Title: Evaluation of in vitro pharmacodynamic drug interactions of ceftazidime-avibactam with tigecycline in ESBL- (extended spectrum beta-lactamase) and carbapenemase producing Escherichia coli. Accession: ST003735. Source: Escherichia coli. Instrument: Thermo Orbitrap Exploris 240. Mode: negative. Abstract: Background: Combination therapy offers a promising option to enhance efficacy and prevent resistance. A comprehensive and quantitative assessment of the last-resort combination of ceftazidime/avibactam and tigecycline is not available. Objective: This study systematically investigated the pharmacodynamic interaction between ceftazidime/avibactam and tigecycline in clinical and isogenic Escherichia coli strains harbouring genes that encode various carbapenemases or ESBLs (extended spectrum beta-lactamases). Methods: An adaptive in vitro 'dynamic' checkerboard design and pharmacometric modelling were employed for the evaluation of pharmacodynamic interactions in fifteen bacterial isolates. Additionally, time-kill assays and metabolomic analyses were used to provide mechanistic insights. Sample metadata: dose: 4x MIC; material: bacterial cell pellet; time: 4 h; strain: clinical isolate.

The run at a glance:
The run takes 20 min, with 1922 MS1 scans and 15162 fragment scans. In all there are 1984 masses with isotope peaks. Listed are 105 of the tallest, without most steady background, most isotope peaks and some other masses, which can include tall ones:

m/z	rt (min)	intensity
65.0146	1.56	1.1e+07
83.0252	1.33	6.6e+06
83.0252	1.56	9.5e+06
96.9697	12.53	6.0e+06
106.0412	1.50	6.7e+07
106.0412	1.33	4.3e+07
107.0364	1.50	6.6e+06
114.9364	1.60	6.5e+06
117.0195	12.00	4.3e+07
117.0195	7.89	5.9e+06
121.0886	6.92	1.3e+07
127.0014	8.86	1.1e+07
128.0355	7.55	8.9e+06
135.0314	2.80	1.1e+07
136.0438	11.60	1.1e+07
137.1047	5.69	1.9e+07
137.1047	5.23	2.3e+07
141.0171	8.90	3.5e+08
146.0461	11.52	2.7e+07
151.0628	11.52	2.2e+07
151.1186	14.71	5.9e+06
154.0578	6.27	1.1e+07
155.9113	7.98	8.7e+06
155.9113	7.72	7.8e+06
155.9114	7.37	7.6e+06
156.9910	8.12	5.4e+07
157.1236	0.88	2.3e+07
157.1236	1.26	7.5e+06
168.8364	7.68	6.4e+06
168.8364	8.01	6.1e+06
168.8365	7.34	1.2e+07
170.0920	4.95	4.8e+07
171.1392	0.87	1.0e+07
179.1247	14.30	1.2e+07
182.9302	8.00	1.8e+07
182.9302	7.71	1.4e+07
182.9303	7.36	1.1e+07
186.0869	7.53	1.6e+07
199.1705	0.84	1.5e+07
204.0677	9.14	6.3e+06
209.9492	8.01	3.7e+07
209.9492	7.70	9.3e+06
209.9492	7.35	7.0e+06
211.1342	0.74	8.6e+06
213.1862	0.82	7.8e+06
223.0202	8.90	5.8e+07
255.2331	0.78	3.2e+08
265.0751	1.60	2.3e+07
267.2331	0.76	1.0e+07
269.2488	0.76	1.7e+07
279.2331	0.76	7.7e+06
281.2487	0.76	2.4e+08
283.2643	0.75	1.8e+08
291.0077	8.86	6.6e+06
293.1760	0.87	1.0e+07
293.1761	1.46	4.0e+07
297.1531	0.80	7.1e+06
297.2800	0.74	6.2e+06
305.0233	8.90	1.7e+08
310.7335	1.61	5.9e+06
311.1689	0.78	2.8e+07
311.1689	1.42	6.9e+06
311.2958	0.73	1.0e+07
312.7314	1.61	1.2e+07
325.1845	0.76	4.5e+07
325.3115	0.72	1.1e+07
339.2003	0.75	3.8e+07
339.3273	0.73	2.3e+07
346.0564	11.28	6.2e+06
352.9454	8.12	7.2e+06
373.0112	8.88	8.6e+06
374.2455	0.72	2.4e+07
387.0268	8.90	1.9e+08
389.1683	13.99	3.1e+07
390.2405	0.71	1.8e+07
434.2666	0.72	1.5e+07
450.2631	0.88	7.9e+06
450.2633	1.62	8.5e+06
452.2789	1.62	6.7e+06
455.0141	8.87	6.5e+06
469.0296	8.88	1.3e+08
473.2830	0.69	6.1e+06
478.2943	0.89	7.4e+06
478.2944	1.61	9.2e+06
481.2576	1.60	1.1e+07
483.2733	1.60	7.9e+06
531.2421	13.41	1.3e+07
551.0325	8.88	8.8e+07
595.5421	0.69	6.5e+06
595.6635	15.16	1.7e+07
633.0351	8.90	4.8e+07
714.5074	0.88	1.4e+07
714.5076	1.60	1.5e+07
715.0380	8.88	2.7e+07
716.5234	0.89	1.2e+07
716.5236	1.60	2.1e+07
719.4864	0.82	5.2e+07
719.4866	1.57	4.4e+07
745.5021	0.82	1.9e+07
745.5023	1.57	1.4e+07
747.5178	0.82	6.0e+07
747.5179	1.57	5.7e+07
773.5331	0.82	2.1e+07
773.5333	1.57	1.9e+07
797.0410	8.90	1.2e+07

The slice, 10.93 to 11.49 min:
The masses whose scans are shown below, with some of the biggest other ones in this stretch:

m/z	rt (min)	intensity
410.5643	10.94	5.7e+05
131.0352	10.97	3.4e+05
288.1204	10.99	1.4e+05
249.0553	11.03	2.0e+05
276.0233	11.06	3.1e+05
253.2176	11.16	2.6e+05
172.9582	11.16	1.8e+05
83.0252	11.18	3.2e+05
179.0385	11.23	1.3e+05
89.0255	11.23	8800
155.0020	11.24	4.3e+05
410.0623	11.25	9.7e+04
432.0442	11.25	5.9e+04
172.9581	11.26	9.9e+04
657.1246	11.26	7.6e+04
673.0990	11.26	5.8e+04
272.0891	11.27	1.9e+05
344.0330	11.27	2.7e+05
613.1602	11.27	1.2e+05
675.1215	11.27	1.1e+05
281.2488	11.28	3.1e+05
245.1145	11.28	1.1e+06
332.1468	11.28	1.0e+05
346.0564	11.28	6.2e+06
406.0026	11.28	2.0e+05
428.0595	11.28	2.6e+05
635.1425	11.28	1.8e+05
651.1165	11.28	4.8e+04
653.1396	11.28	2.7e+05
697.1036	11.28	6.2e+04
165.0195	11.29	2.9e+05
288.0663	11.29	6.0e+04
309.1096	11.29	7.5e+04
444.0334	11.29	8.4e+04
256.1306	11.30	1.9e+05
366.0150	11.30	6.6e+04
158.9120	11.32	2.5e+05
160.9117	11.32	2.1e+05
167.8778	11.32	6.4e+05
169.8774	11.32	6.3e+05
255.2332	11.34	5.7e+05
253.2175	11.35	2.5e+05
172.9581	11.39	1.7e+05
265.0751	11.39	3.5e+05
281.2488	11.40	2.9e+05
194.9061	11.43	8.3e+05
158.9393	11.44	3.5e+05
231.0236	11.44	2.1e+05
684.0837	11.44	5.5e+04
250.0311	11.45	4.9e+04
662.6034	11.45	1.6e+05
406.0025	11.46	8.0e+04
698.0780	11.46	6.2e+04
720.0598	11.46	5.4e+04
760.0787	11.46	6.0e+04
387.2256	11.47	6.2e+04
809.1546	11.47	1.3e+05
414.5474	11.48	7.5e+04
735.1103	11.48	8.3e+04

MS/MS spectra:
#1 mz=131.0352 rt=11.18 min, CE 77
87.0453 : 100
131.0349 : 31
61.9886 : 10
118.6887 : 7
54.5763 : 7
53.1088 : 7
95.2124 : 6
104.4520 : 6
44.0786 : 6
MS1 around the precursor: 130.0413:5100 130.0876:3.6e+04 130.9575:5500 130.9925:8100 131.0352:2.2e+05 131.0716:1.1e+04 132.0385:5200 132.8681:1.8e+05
Neutral losses: CO2 to 87.0453. The ion is C5H7O4-. Likely class: Fatty Acyls.

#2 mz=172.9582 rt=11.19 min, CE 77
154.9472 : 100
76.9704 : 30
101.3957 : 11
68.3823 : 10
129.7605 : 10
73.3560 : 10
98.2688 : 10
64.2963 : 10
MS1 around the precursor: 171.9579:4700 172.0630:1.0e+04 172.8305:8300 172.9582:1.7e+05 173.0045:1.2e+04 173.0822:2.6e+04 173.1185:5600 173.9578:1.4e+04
Neutral losses: H2O to 154.9472. Ion formula probably C2H5O5S2-. This scan alone may not settle the call.

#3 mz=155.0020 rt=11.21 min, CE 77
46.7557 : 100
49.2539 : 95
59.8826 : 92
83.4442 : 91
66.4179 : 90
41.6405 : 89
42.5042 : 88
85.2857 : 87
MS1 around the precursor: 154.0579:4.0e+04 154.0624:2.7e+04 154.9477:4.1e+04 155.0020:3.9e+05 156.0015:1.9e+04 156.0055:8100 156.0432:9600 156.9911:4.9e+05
Ion formula probably C3H7O5S-. This scan alone may not settle the call. Much of the strong signal is not assigned to this ion.

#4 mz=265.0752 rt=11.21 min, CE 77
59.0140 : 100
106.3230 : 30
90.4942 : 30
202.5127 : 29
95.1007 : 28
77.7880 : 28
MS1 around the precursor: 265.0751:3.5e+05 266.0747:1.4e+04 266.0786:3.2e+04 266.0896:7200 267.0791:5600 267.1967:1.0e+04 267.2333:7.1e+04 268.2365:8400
The ion is C10H17O6S-. This scan alone may not settle the call. Much of the strong signal is not assigned to this ion.

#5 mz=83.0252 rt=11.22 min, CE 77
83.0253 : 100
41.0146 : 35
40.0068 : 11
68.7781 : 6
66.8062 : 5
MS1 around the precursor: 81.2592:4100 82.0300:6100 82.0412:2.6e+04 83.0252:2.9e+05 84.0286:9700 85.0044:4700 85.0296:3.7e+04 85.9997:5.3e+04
Neutral losses: C2H2O to 41.0146. Ion C3H3N2O-, likely [M-H]- of C3H4N2O; structure open.
Candidates for C3H4N2O [M-H]-, with the chance of each: 17% N-cyanoacetamide, CC(=O)NC#N; 4% 5-methyl-1,2,4-oxadiazole, Cc1ncno1; 79% not listed

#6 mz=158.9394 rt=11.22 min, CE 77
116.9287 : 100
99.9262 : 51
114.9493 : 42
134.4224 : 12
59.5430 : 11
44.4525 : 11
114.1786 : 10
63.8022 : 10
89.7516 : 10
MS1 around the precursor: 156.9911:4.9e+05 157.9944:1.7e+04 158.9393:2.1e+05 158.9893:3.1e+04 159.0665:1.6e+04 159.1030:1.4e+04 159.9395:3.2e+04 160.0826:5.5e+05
Likely metal adduct ion.

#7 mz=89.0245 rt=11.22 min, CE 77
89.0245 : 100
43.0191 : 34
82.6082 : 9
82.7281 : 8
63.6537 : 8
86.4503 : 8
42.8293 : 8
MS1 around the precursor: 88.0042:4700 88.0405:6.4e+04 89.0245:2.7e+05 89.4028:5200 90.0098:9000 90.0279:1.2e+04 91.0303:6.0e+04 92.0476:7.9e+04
Neutral losses: CH2O2 to 43.0191. The ion is C3H5O3-. This scan alone may not settle the call.

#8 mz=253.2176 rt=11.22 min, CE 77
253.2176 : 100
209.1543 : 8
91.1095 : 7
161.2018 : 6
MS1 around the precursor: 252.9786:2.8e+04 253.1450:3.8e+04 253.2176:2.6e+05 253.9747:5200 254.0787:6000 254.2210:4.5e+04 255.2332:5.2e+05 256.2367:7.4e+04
Ion C16H29O2-, likely [M-H]- of C16H30O2; structure open.

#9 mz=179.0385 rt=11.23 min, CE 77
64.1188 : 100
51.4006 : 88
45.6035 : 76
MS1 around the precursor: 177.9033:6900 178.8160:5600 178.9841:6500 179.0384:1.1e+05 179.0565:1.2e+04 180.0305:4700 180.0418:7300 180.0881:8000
Ion formula probably C6H11O4S-. This ion alone may not settle the call. Much of the strong signal is not assigned to this ion.

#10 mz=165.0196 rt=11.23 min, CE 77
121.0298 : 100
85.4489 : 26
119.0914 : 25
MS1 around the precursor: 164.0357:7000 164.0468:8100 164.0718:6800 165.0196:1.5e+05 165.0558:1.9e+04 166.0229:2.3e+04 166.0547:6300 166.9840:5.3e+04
Neutral losses: CO2 to 121.0298. Ion C8H5O4-, likely [M-H]- of C8H6O4; structure open. This scan alone may not settle the call.

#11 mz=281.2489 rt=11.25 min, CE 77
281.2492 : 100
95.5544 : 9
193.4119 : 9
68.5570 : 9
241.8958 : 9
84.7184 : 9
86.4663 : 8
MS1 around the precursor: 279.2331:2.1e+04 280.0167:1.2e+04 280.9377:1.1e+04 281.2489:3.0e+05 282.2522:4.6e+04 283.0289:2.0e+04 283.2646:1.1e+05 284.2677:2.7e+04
The ion is C18H33O2-. This scan alone may not settle the call.

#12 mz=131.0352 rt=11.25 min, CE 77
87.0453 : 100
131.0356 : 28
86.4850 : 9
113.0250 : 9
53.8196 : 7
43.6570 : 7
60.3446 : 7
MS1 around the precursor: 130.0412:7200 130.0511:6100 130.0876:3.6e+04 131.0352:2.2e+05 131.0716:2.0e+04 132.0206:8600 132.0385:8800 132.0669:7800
Neutral losses: CO2 to 87.0453. Fragments: 113.0250 C5H5O3-, 87.0453 C4H7O2-. The ion is C5H7O4-. Likely class: Fatty Acyls.

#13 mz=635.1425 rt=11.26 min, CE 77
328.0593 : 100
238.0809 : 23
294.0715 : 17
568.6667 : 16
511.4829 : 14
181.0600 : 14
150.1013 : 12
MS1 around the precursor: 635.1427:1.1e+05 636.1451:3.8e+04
Candidate ion formulas, none certain: C33H23N4O10- 0.14. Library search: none.

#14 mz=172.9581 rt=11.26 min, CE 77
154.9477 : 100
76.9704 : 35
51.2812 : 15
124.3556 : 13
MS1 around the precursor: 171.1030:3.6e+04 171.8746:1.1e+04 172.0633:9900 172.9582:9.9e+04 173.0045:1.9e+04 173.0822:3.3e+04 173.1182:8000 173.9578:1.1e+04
Neutral losses: H2O to 154.9477. Ion formula probably C2H5O5S2-. This scan alone may not settle the call.

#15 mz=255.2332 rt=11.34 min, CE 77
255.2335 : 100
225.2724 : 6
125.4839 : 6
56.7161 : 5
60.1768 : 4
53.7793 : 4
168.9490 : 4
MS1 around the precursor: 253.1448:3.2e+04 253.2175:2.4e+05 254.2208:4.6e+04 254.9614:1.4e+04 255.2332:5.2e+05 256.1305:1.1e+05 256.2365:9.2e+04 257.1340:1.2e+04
The ion is C16H31O2-. This scan alone may not settle the call.

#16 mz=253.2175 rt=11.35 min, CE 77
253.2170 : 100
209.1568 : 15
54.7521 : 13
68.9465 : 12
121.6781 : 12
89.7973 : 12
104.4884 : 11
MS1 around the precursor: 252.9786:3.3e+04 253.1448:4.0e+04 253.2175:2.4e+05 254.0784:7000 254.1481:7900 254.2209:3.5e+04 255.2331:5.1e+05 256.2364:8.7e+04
The ion is C16H29O2-. This scan alone may not settle the call.

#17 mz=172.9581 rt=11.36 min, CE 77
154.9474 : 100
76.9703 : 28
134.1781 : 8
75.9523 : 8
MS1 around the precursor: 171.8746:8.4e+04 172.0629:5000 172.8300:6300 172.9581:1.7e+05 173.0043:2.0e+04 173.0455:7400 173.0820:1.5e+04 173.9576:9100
Neutral losses: H2O to 154.9474. Ion formula probably C2H5O5S2-. This scan alone may not settle the call.

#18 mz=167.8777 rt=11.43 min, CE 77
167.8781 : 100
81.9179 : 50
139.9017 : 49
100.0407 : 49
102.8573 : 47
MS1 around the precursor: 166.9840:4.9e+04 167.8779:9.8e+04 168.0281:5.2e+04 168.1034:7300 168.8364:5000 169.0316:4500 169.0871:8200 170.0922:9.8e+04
Likely inorganic or metal-containing ion.

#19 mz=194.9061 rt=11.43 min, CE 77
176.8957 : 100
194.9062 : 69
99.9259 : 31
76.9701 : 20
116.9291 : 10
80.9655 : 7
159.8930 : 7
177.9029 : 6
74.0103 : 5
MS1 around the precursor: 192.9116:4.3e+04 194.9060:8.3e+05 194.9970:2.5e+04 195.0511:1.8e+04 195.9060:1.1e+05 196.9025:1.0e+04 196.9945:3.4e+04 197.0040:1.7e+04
Likely inorganic or metal-containing ion.

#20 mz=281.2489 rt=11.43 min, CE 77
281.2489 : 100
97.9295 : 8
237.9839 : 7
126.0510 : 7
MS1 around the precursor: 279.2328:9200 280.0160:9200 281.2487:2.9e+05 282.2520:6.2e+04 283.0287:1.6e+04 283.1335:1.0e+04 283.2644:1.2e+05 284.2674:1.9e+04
The ion is C18H33O2-.

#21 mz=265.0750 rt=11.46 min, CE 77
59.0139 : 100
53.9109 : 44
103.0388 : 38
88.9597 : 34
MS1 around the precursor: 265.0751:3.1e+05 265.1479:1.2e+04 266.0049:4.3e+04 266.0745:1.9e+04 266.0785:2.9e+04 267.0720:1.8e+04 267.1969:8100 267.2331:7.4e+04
Ion formula probably C10H17O6S-. This scan alone may not settle the call.

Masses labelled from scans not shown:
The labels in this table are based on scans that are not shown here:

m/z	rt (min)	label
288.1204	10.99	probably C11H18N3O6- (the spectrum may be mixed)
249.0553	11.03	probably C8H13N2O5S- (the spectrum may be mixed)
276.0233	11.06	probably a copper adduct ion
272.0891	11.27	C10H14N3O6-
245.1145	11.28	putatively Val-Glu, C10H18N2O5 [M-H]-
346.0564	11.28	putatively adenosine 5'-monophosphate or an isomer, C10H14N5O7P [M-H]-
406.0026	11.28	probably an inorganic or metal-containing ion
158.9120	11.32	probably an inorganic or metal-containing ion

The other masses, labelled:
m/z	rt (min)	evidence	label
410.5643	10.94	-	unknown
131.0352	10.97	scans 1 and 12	C5H7O4-
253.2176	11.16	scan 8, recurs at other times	probably C16H30O2 [M-H]- (perhaps background, or a peak's tail)
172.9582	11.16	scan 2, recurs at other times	tentatively C2H5O5S2- (perhaps background, or a peak's tail)
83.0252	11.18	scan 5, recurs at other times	probably C3H4N2O [M-H]- (perhaps background, or a peak's tail)
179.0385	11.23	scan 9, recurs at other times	tentatively C6H11O4S- (the spectrum may be mixed) (perhaps background, or a peak's tail)
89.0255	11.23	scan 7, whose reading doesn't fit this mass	unknown
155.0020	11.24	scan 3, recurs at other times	tentatively C3H7O5S- (the spectrum may be mixed) (perhaps background, or a peak's tail)
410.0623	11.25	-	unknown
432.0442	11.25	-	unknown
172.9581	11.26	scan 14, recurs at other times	tentatively C2H5O5S2- (perhaps background, or a peak's tail)
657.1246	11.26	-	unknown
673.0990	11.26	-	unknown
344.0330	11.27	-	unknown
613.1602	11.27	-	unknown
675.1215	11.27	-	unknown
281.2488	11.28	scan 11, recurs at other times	probably C18H33O2- (perhaps background, or a peak's tail)
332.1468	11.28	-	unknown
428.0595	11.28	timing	probably [M-H+CH3COONa]- of the molecule that gives 346.0564 (putatively adenosine 5'-monophosphate or an isomer)
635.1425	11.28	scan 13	unknown
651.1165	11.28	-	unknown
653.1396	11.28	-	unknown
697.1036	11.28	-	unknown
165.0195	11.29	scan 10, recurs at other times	probably C8H6O4 [M-H]- (perhaps background, or a peak's tail)
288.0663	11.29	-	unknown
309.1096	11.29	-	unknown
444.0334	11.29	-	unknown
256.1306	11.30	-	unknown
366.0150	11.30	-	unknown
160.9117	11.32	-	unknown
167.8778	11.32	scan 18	probably an inorganic or metal-containing ion
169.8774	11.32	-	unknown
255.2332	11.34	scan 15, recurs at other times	probably C16H31O2- (perhaps background, or a peak's tail)
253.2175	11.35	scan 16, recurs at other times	probably C16H29O2- (perhaps background, or a peak's tail)
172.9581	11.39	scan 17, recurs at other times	tentatively C2H5O5S2- (perhaps background, or a peak's tail)
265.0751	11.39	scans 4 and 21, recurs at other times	probably C10H17O6S- (the spectrum may be mixed) (perhaps background, or a peak's tail)
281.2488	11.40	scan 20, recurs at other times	probably C18H33O2- (perhaps background, or a peak's tail)
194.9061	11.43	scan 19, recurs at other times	probably an inorganic or metal-containing ion (perhaps background, or a peak's tail)
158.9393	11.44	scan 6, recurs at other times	probably a metal adduct ion (perhaps background, or a peak's tail)
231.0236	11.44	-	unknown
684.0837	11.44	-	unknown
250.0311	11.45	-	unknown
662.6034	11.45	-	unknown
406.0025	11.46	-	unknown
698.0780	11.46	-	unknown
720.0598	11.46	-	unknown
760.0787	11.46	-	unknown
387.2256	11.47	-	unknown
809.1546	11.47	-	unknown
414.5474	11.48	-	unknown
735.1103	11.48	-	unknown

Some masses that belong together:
- At 11.28 min, 2 masses probably come from one molecule, putatively adenosine 5'-monophosphate or an isomer (C10H14N5O7P): 346.0564 [M-H]- and 428.0595 [M-H+CH3COONa]-.